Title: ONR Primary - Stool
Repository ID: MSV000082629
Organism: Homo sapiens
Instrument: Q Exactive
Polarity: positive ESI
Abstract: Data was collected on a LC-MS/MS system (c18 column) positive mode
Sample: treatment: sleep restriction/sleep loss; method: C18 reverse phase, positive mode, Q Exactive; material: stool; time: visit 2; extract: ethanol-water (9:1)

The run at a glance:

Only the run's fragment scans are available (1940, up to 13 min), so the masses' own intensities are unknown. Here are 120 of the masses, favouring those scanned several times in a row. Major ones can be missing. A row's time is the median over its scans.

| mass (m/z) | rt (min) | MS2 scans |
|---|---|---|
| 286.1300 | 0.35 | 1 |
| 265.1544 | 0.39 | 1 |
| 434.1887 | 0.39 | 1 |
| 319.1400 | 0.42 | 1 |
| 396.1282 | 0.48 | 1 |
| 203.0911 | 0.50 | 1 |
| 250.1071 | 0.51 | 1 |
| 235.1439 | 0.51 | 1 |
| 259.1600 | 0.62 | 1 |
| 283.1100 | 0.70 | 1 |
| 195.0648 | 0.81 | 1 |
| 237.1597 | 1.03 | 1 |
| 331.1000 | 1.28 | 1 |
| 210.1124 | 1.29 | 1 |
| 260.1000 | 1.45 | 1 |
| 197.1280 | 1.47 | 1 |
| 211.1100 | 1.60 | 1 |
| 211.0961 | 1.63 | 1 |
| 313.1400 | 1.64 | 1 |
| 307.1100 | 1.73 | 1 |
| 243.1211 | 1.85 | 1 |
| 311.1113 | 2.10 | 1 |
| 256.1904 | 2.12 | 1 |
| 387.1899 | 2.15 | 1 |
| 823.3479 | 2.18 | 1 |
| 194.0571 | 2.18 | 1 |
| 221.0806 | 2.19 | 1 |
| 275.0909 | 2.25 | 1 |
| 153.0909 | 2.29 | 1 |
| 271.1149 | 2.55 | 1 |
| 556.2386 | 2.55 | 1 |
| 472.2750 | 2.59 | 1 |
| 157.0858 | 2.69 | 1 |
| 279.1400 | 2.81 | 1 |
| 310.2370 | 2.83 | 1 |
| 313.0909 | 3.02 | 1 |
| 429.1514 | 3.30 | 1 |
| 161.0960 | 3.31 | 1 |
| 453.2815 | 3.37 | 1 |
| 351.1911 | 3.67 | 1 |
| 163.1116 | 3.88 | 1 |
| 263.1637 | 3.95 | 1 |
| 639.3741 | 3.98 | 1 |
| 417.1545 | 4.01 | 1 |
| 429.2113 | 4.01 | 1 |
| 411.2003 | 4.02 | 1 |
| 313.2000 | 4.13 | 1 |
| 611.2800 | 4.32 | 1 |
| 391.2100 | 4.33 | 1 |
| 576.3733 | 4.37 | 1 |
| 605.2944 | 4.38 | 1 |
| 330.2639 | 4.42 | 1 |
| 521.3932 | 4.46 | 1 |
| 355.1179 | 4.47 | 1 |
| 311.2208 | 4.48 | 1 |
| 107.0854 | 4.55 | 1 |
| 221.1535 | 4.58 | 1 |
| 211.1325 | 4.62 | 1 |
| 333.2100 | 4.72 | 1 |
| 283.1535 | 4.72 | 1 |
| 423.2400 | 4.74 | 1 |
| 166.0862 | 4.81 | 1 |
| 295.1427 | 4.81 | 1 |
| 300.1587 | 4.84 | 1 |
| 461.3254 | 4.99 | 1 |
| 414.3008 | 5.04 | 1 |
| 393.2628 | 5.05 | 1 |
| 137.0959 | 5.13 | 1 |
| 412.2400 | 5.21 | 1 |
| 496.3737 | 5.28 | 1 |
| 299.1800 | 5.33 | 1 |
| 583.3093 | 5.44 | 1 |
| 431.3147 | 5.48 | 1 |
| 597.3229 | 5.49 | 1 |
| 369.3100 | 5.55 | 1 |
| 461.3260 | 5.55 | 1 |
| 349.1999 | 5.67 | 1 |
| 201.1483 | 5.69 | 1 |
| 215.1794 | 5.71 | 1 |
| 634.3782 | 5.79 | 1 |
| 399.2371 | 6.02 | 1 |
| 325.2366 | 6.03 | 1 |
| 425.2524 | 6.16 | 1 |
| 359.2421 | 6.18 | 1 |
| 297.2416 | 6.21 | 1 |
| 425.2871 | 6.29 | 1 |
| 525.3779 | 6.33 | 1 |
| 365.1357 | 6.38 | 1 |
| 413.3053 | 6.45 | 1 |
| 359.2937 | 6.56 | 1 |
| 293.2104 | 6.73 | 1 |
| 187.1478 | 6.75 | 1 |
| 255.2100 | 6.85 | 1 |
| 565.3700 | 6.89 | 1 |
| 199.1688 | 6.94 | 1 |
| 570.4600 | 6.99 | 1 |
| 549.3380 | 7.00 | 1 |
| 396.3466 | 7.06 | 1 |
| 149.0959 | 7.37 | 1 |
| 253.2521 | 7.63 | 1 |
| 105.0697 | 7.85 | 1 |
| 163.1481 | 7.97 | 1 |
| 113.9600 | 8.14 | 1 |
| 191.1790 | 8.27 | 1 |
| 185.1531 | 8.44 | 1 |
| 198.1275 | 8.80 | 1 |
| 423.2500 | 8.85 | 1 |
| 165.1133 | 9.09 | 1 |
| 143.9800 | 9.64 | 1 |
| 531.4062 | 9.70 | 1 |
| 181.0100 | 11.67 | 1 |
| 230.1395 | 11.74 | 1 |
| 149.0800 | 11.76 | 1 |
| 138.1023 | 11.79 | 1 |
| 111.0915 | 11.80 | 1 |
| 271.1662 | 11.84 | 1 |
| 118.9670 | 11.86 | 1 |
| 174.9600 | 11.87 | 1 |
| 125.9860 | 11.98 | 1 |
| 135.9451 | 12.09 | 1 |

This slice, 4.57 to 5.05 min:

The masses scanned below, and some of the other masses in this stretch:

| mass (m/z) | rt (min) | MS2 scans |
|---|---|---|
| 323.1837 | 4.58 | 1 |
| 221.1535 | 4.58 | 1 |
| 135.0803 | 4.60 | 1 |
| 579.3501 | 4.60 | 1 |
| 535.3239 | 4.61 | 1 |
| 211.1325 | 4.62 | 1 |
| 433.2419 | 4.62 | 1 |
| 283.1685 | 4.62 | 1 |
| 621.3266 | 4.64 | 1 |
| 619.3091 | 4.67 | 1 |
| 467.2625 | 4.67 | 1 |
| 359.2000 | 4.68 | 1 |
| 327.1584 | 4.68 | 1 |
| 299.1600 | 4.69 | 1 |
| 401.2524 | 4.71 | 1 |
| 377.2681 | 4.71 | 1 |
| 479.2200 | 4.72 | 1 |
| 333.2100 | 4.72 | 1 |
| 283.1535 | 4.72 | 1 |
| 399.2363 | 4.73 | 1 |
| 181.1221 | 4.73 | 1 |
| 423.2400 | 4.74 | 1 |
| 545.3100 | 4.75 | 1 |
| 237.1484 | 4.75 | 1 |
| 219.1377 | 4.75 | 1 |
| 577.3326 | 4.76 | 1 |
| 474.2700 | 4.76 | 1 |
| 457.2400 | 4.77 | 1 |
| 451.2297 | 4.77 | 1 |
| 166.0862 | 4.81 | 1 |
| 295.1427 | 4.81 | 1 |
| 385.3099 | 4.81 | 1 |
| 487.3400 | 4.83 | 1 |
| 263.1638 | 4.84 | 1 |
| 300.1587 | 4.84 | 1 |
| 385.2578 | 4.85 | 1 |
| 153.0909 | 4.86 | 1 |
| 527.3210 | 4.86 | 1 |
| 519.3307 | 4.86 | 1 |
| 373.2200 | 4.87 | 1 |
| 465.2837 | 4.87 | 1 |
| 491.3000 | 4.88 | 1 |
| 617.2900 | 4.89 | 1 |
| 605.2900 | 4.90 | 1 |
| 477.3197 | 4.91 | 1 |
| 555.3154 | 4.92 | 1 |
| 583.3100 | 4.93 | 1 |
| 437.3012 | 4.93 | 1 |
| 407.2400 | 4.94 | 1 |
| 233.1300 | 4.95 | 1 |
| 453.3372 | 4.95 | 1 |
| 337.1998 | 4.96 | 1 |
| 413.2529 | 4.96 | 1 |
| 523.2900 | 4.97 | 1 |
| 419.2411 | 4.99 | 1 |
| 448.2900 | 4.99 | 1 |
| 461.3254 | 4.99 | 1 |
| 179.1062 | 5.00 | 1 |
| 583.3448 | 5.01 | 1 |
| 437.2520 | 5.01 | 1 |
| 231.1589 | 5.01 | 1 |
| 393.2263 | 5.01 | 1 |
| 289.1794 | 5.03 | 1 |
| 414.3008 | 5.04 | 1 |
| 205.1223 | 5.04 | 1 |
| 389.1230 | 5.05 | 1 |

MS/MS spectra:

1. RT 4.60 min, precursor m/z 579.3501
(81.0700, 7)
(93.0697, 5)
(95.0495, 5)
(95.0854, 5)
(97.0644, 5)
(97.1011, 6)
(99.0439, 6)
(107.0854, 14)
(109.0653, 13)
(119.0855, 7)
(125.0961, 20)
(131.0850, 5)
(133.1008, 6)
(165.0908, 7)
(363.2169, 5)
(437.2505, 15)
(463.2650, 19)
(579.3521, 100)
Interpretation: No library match. Formula candidates: C30H52NaO9+, score 0.21. Low-mass fragments fit 133.1008 C10H13+, 131.0850 C10H11+, 125.0961 C8H13O+, 119.0855 C9H11+, 109.0653 C7H9O+, 107.0854 C8H11+, 99.0439 C5H7O2+, 97.1011 C7H13+, 97.0644 C6H9O+, 95.0854 C7H11+, 95.0495 C6H7O+, 93.0697 C7H9+, 81.0700 C6H9+.

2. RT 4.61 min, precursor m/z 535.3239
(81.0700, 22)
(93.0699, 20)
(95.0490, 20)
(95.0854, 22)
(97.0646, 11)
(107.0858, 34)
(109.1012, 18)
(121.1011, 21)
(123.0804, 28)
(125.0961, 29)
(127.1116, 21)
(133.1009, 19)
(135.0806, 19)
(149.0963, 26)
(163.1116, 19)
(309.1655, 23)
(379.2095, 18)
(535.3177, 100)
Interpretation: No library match. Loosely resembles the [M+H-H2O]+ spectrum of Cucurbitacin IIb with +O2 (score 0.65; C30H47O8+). Formula candidates: C28H48NaO8+, score 0.18. Low-mass fragments fit 163.1116 C11H15O+, 149.0963 C10H13O+, 135.0806 C9H11O+, 133.1009 C10H13+, 127.1116 C8H15O+, 125.0961 C8H13O+, 123.0804 C8H11O+, 109.1012 C8H13+, 107.0858 C8H11+, 97.0646 C6H9O+, 95.0854 C7H11+, 95.0490 C6H7O+, 93.0699 C7H9+, 81.0700 C6H9+.

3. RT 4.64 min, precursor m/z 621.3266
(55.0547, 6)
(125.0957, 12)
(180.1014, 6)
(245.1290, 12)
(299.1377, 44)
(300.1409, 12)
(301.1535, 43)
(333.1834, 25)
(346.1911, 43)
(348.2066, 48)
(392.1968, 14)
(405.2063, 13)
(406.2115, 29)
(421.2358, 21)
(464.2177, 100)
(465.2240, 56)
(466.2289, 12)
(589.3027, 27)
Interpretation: Ion C34H45N4O7+, likely [M+H]+ of C34H44N4O7; structure open. (p = 0.74).
Peak assignments:
55.0547 C4H7+
125.0957 C8H13O+
180.1014 C10H14NO2+
245.1290 C14H17N2O2+
301.1535 C17H21N2O3+
333.1834 C21H23N3O+•
346.1911 C22H24N3O+
348.2066 C22H26N3O+
392.1968 C23H26N3O3+
405.2063 C26H29O4+
406.2115 C24H28N3O3+
464.2177 C26H30N3O5+
465.2240 C26H31N3O5+•
589.3027 C33H41N4O6+

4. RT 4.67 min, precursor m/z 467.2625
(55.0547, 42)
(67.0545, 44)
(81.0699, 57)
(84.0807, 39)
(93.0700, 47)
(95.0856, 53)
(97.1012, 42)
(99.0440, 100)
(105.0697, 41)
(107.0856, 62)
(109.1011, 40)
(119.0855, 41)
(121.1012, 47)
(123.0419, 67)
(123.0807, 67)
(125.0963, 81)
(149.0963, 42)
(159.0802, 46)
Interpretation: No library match. No confident formula. Low-mass fragments fit 149.0963 C10H13O+, 125.0963 C8H13O+, 123.0807 C8H11O+, 119.0855 C9H11+, 109.1011 C8H13+, 107.0856 C8H11+, 105.0697 C8H9+, 99.0440 C5H7O2+, 97.1012 C7H13+, 95.0856 C7H11+, 93.0700 C7H9+, 84.0807 C5H10N+, 81.0699 C6H9+, 67.0545 C5H7+, 55.0547 C4H7+. Often a marker: 84.0807 (lysine or pipecolate immonium); isomers are possible.

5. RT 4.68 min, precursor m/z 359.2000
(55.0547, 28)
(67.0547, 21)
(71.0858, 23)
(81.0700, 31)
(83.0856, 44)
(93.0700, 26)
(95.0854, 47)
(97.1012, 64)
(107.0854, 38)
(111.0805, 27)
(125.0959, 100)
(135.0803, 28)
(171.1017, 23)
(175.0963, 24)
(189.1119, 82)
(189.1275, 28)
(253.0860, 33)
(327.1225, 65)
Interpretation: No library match. No confident formula. Low-mass fragments fit 171.1017 C9H15O3+, 135.0803 C9H11O+, 125.0959 C8H13O+, 111.0805 C7H11O+, 107.0854 C8H11+, 97.1012 C7H13+, 95.0854 C7H11+, 93.0700 C7H9+, 83.0856 C6H11+, 81.0700 C6H9+, 71.0858 C5H11+, 67.0547 C5H7+, 55.0547 C4H7+.

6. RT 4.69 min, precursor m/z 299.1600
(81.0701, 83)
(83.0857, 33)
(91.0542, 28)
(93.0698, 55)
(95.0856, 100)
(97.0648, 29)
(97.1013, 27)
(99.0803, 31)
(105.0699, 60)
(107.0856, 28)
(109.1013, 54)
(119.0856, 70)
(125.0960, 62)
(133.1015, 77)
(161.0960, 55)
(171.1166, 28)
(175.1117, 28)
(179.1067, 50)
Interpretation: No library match. No confident formula. Low-mass fragments fit 171.1166 C13H15+, 133.1015 C10H13+, 125.0960 C8H13O+, 119.0856 C9H11+, 109.1013 C8H13+, 107.0856 C8H11+, 105.0699 C8H9+, 99.0803 C6H11O+, 97.1013 C7H13+, 97.0648 C6H9O+, 95.0856 C7H11+, 93.0698 C7H9+, 91.0542 C7H7+, 83.0857 C6H11+, 81.0701 C6H9+. Often a marker: 91.0542 (benzyl or tropylium); isomers are possible.

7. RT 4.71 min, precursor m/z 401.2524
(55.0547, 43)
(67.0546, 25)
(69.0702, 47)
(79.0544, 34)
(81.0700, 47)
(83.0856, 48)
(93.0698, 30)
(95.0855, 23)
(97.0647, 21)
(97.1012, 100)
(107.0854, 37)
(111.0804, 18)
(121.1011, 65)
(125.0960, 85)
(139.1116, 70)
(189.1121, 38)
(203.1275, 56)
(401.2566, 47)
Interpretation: Ion C21H37O7+, likely [M+H]+ of C21H36O7; structure open. This scan alone may not settle the call. (p = 0.72).
Peak assignments:
55.0547 C4H7+
67.0546 C5H7+
69.0702 C5H9+
79.0544 C6H7+
81.0700 C6H9+
83.0856 C6H11+
93.0698 C7H9+
95.0855 C7H11+
97.0647 C6H9O+
97.1012 C7H13+
107.0854 C8H11+
111.0804 C7H11O+
125.0960 C8H13O+
139.1116 C9H15O+
189.1121 C9H17O4+
203.1275 C10H19O4+
401.2566 C21H37O7+ precursor

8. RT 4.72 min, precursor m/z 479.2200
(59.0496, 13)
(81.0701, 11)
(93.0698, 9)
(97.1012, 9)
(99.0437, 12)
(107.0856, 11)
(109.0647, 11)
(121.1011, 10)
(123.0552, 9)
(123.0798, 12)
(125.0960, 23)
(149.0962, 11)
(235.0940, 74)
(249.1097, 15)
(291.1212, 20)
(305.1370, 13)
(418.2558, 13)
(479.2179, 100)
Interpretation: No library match. No confident formula. Low-mass fragments fit 149.0962 C10H13O+, 125.0960 C8H13O+, 123.0552 C6H7N2O+, 109.0647 C7H9O+, 107.0856 C8H11+, 99.0437 C5H7O2+, 97.1012 C7H13+, 93.0698 C7H9+, 81.0701 C6H9+, 59.0496 C3H7O+.

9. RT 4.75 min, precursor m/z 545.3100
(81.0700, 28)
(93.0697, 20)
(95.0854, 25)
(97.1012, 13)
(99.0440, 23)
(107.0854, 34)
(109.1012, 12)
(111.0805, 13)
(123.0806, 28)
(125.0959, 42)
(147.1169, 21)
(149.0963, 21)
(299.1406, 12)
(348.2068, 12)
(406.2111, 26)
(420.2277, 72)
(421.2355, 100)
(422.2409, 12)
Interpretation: Best ion formula, uncertain: C31H45O8+. (p = 0.58).
Peak assignments:
81.0700 C6H9+
93.0697 C7H9+
95.0854 C7H11+
97.1012 C7H13+
99.0440 C5H7O2+
107.0854 C8H11+
109.1012 C8H13+
111.0805 C7H11O+
123.0806 C8H11O+
125.0959 C8H13O+
147.1169 C11H15+
149.0963 C10H13O+

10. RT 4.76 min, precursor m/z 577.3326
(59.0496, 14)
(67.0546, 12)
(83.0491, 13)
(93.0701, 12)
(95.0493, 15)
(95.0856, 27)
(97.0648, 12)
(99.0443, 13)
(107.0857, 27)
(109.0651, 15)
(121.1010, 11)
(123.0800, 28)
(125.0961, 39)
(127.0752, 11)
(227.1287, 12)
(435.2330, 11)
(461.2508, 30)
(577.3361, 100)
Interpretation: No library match. No confident formula. Low-mass fragments fit 127.0752 C7H11O2+, 125.0961 C8H13O+, 123.0800 C8H11O+, 109.0651 C7H9O+, 107.0857 C8H11+, 99.0443 C5H7O2+, 97.0648 C6H9O+, 95.0856 C7H11+, 95.0493 C6H7O+, 93.0701 C7H9+, 83.0491 C5H7O+, 67.0546 C5H7+, 59.0496 C3H7O+.

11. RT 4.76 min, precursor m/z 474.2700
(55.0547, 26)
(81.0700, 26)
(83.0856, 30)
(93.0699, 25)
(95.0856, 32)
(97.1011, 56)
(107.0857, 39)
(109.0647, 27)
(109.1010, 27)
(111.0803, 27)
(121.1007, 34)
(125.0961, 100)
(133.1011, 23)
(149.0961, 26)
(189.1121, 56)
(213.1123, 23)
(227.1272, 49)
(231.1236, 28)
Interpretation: Best ion formula, uncertain: C23H40NO9+. This ion alone may not settle the call. (p = 0.65).
Peak assignments:
55.0547 C4H7+
81.0700 C6H9+
83.0856 C6H11+
93.0699 C7H9+
95.0856 C7H11+
97.1011 C7H13+
107.0857 C8H11+
109.0647 C7H9O+
109.1010 C8H13+
111.0803 C7H11O+
125.0961 C8H13O+
133.1011 C10H13+
149.0961 C10H13O+
189.1121 C9H17O4+
213.1123 C11H17O4+
227.1272 C12H19O4+
231.1236 C11H19O5+

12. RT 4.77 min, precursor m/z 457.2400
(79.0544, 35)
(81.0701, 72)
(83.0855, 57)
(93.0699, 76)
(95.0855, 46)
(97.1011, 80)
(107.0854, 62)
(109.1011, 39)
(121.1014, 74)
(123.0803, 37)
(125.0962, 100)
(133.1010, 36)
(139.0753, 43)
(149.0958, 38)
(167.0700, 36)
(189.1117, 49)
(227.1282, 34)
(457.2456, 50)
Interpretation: Best ion formula, uncertain: C23H37O9+. (p = 0.56).
Peak assignments:
79.0544 C6H7+
81.0701 C6H9+
83.0855 C6H11+
93.0699 C7H9+
95.0855 C7H11+
97.1011 C7H13+
107.0854 C8H11+
109.1011 C8H13+
123.0803 C8H11O+
125.0962 C8H13O+
133.1010 C10H13+
139.0753 C8H11O2+
149.0958 C10H13O+
167.0700 C9H11O3+
189.1117 C9H17O4+
227.1282 C12H19O4+
457.2456 C23H37O9+ precursor

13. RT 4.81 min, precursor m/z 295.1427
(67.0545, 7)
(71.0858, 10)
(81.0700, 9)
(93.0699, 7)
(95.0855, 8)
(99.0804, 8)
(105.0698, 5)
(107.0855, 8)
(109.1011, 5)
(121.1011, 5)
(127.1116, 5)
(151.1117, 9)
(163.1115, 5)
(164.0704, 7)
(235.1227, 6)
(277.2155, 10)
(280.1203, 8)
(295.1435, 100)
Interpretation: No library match. No confident formula. Neutral losses: C2H4O2 to 235.1227. Low-mass fragments fit 163.1115 C11H15O+, 151.1117 C10H15O+, 127.1116 C8H15O+, 109.1011 C8H13+, 107.0855 C8H11+, 105.0698 C8H9+, 99.0804 C6H11O+, 95.0855 C7H11+, 93.0699 C7H9+, 81.0700 C6H9+, 71.0858 C5H11+, 67.0545 C5H7+.

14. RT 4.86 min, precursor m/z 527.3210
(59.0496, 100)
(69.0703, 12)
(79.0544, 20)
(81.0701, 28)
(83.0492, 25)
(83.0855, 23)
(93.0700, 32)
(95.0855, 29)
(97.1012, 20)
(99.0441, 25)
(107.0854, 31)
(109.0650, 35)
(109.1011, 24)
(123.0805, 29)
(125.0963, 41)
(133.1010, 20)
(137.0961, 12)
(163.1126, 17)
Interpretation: Best ion formula, uncertain: C28H47O9+. (p = 0.81).
Peak assignments:
59.0496 C3H7O+
69.0703 C5H9+
79.0544 C6H7+
81.0701 C6H9+
83.0492 C5H7O+
83.0855 C6H11+
93.0700 C7H9+
95.0855 C7H11+
97.1012 C7H13+
99.0441 C5H7O2+
107.0854 C8H11+
109.0650 C7H9O+
109.1011 C8H13+
123.0805 C8H11O+
125.0963 C8H13O+
133.1010 C10H13+
137.0961 C9H13O+
163.1126 C11H15O+

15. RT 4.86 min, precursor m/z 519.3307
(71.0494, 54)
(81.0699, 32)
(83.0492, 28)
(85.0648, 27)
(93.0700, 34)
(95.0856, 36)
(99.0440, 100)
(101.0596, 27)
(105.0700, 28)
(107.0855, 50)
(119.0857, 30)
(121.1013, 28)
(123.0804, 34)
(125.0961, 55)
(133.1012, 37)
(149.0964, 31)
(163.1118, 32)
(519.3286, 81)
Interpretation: The ion is C30H47O7+. This scan alone may not settle the call. (p = 0.91).
Candidates for C30H46O7 [M+H]+, with the chance of each:
22% Cucurbitacin F, CC(C)(O)C=CC(=O)C(C)(O)C1C(O)CC2(C)C3CC=C4C(CC(O)C(O)C4(C)C)C3(C)C(=O)CC12C
4% Saponaceolide A, C=C1CCC(CCC2CCC3(OC2)OC2(O)CCC3(C)OC2(C)C)C(C)(C)C1CC=C1C(=O)OCC1O
74% none of these
Peak assignments:
71.0494 C4H7O+
81.0699 C6H9+
83.0492 C5H7O+
85.0648 C5H9O+
93.0700 C7H9+
95.0856 C7H11+
99.0440 C5H7O2+
101.0596 C5H9O2+
105.0700 C8H9+
107.0855 C8H11+
119.0857 C9H11+
123.0804 C8H11O+
125.0961 C8H13O+
133.1012 C10H13+
149.0964 C10H13O+
163.1118 C11H15O+
519.3286 C30H47O7+ precursor

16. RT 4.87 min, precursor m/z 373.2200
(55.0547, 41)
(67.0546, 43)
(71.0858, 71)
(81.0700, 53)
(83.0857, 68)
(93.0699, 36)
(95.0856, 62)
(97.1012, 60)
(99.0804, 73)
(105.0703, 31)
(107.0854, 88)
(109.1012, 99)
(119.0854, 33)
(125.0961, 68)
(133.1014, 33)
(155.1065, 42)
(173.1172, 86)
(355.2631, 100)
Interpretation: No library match. No confident formula. Low-mass fragments fit 173.1172 C9H17O3+, 155.1065 C9H15O2+, 133.1014 C10H13+, 125.0961 C8H13O+, 119.0854 C9H11+, 109.1012 C8H13+, 107.0854 C8H11+, 105.0703 C8H9+, 99.0804 C6H11O+, 97.1012 C7H13+, 95.0856 C7H11+, 93.0699 C7H9+, 83.0857 C6H11+, 81.0700 C6H9+, 71.0858 C5H11+, 67.0546 C5H7+, 55.0547 C4H7+.

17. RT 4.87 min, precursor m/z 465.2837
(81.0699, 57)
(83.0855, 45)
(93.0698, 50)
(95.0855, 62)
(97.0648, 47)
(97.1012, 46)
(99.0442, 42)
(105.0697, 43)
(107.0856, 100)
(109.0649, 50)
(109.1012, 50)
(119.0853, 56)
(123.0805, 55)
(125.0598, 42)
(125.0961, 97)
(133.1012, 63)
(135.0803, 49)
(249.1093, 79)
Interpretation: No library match. No confident formula. Low-mass fragments fit 135.0803 C9H11O+, 133.1012 C10H13+, 125.0961 C8H13O+, 125.0598 C7H9O2+, 123.0805 C8H11O+, 119.0853 C9H11+, 109.1012 C8H13+, 109.0649 C7H9O+, 107.0856 C8H11+, 105.0697 C8H9+, 99.0442 C5H7O2+, 97.1012 C7H13+, 97.0648 C6H9O+, 95.0855 C7H11+, 93.0698 C7H9+, 83.0855 C6H11+, 81.0699 C6H9+.

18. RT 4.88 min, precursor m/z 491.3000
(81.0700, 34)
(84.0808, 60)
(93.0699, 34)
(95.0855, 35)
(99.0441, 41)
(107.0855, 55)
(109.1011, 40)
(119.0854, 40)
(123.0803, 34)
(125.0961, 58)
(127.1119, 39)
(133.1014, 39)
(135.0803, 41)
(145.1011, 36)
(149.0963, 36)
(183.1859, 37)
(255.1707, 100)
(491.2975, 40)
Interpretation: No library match. No confident formula. Low-mass fragments fit 149.0963 C10H13O+, 145.1011 C11H13+, 135.0803 C9H11O+, 133.1014 C10H13+, 127.1119 C8H15O+, 125.0961 C8H13O+, 123.0803 C8H11O+, 119.0854 C9H11+, 109.1011 C8H13+, 107.0855 C8H11+, 99.0441 C5H7O2+, 95.0855 C7H11+, 93.0699 C7H9+, 84.0808 C5H10N+, 81.0700 C6H9+. Often a marker: 84.0808 (lysine or pipecolate immonium); isomers are possible.

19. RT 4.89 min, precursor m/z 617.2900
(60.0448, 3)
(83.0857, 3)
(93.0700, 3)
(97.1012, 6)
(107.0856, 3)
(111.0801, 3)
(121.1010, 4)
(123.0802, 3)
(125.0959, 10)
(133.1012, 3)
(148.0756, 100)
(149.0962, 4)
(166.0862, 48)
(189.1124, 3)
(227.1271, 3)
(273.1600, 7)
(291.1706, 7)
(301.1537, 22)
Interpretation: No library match. Formula candidates: C28H45N2O13+, score 0.17. Low-mass fragments fit 125.0959 C8H13O+, 97.1012 C7H13+.

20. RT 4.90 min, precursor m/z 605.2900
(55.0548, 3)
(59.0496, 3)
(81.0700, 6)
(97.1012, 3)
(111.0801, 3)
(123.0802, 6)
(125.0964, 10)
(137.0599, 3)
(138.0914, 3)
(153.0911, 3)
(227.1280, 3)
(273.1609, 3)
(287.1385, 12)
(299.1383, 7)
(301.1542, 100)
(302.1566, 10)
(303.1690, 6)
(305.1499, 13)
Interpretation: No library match. No confident formula. Low-mass fragments fit 125.0964 C8H13O+, 123.0802 C8H11O+, 81.0700 C6H9+.

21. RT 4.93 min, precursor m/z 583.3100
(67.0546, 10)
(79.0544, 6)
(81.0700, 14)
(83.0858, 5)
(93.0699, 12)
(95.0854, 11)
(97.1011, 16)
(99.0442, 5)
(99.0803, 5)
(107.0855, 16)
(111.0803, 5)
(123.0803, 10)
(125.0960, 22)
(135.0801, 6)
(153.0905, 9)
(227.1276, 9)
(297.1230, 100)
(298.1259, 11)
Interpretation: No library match. No confident formula. Low-mass fragments fit 135.0801 C9H11O+, 125.0960 C8H13O+, 123.0803 C8H11O+, 107.0855 C8H11+, 99.0442 C5H7O2+, 97.1011 C7H13+, 95.0854 C7H11+, 93.0699 C7H9+, 83.0858 C6H11+, 81.0700 C6H9+, 79.0544 C6H7+, 67.0546 C5H7+.

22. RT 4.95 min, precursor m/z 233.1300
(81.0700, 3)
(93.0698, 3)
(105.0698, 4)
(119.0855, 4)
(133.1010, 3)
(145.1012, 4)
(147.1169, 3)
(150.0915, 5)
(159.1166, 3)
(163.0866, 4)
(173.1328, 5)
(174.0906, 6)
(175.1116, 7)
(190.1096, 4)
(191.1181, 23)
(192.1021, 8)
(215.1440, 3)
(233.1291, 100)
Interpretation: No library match. No confident formula. Low-mass fragments fit 159.1166 C12H15+, 150.0915 C9H12NO+, 147.1169 C11H15+, 145.1012 C11H13+, 133.1010 C10H13+, 119.0855 C9H11+, 105.0698 C8H9+, 93.0698 C7H9+, 81.0700 C6H9+.

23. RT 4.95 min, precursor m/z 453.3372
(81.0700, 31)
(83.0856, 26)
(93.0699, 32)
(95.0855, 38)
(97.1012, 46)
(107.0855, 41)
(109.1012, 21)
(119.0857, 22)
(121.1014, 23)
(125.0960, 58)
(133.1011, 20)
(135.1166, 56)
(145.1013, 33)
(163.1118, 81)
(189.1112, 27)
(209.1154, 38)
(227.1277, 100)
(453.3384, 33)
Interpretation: Best ion formula, uncertain: C30H45O3+. (p = 0.81).
Peak assignments:
81.0700 C6H9+
83.0856 C6H11+
93.0699 C7H9+
95.0855 C7H11+
97.1012 C7H13+
107.0855 C8H11+
109.1012 C8H13+
119.0857 C9H11+
125.0960 C8H13O+
133.1011 C10H13+
135.1166 C10H15+
145.1013 C11H13+
163.1118 C11H15O+
453.3384 C30H45O3+ precursor

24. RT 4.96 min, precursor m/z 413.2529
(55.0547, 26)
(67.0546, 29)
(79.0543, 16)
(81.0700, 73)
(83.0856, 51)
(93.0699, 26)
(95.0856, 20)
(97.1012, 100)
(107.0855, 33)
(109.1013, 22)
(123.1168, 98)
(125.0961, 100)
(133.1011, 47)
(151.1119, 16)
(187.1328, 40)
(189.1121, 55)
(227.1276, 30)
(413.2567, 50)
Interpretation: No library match. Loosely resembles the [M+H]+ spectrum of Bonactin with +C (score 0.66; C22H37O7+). Formula candidates: C22H37O7+, score 0.90. Assuming C22H37O7+: peaks explained: 227.1276 C12H19O4+, 189.1121 C9H17O4+, 187.1328 C10H19O3+, 151.1119 C10H15O+, 133.1011 C10H13+, 125.0961 C8H13O+, 123.1168 C9H15+, 109.1013 C8H13+, 107.0855 C8H11+, 97.1012 C7H13+, 95.0856 C7H11+, 93.0699 C7H9+, 83.0856 C6H11+, 81.0700 C6H9+, 79.0543 C6H7+, 67.0546 C5H7+, 55.0547 C4H7+.

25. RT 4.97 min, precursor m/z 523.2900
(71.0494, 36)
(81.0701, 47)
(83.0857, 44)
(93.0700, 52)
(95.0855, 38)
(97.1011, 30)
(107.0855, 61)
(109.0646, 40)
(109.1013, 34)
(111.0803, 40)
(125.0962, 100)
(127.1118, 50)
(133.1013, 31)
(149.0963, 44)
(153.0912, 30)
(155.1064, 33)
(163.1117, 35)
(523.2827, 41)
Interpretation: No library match. Formula candidates: C28H43O9+, score 0.83; C29H47O4S2+, score 0.10. Assuming C28H43O9+: assigned ions: 163.1117 C11H15O+, 155.1064 C9H15O2+, 153.0912 C9H13O2+, 149.0963 C10H13O+, 133.1013 C10H13+, 127.1118 C8H15O+, 125.0962 C8H13O+, 111.0803 C7H11O+, 109.1013 C8H13+, 109.0646 C7H9O+, 107.0855 C8H11+, 97.1011 C7H13+, 95.0855 C7H11+, 93.0700 C7H9+, 83.0857 C6H11+, 81.0701 C6H9+, 71.0494 C4H7O+.

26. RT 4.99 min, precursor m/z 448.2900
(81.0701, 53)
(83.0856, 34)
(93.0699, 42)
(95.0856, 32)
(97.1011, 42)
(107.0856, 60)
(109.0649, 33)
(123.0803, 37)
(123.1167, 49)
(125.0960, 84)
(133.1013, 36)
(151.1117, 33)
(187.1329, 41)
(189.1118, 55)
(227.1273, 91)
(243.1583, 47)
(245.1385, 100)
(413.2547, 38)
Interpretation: Best ion formula, uncertain: C22H42NO8+.
Peak assignments:
81.0701 C6H9+
83.0856 C6H11+
93.0699 C7H9+
95.0856 C7H11+
97.1011 C7H13+
107.0856 C8H11+
109.0649 C7H9O+
123.0803 C8H11O+
123.1167 C9H15+
125.0960 C8H13O+
133.1013 C10H13+
151.1117 C10H15O+
187.1329 C10H19O3+
189.1118 C9H17O4+
227.1273 C12H19O4+
243.1583 C13H23O4+
245.1385 C12H21O5+
413.2547 C22H37O7+

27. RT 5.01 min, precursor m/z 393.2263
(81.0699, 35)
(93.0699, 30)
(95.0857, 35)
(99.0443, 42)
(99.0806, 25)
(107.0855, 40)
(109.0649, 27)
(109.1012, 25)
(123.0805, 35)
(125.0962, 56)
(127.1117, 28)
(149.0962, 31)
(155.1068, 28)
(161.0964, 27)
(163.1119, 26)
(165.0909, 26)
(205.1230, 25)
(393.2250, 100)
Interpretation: Best ion formula, uncertain: C20H34NaO6+. (p = 0.78).
Peak assignments:
81.0699 C6H9+
93.0699 C7H9+
95.0857 C7H11+
99.0443 C5H7O2+
99.0806 C6H11O+
107.0855 C8H11+
109.0649 C7H9O+
109.1012 C8H13+
123.0805 C8H11O+
125.0962 C8H13O+
127.1117 C8H15O+
149.0962 C10H13O+
155.1068 C9H15O2+
161.0964 C11H13O+
163.1119 C11H15O+
165.0909 C10H13O2+
205.1230 C13H17O2+
393.2250 C20H34NaO6+ precursor

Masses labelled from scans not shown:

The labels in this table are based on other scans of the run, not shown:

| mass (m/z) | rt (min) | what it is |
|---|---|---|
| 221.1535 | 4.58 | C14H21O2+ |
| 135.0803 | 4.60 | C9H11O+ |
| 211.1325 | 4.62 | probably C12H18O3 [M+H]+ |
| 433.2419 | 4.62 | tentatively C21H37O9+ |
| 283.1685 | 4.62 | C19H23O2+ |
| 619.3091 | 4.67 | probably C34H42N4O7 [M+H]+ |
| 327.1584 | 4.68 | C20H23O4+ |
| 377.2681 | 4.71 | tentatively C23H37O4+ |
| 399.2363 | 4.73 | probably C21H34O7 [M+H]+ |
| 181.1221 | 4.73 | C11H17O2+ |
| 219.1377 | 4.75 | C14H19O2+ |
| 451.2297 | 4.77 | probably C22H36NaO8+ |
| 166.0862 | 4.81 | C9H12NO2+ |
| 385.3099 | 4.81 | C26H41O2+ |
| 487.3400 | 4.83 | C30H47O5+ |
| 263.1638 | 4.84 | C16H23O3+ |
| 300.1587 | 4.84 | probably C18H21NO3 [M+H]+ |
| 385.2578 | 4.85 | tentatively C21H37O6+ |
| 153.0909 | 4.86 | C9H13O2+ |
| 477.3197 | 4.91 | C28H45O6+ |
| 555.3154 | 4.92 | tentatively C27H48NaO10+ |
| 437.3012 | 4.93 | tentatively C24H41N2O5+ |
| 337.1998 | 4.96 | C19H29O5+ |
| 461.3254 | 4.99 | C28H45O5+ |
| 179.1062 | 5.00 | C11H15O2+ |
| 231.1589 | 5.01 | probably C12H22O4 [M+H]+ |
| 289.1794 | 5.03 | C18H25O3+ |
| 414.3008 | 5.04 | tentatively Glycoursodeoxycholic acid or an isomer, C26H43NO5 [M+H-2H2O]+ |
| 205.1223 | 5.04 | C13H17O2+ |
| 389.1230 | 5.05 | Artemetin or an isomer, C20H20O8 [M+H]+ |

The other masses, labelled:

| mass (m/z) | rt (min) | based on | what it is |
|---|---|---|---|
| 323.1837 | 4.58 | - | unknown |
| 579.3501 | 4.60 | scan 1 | unknown |
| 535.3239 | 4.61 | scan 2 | unknown |
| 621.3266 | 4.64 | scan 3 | probably C34H44N4O7 [M+H]+ |
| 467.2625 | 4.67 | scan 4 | unknown |
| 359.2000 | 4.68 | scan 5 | unknown |
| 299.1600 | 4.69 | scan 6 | unknown |
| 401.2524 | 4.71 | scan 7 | probably C21H36O7 [M+H]+ |
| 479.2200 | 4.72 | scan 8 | unknown |
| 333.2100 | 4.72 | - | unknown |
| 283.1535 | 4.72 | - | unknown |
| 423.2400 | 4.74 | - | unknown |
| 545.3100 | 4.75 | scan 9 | tentatively C31H45O8+ |
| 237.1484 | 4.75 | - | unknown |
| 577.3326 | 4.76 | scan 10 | unknown |
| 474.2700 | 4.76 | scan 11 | tentatively C23H40NO9+ |
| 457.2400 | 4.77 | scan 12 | tentatively C23H37O9+ |
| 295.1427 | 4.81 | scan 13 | unknown |
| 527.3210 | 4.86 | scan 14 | tentatively C28H47O9+ |
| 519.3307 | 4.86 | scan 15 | probably C30H47O7+ |
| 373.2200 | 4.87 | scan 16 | unknown |
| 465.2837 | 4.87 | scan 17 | unknown |
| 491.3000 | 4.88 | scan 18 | unknown |
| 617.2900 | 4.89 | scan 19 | unknown |
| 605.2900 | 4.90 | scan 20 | unknown |
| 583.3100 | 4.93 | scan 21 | unknown |
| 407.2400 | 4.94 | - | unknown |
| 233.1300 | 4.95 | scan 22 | unknown |
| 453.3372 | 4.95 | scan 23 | tentatively C30H45O3+ |
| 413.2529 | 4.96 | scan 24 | unknown |
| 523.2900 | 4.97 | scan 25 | unknown |
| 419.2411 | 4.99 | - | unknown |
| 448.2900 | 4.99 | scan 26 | tentatively C22H42NO8+ |
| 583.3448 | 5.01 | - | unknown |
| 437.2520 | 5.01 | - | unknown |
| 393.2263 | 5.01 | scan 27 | tentatively C20H34NaO6+ |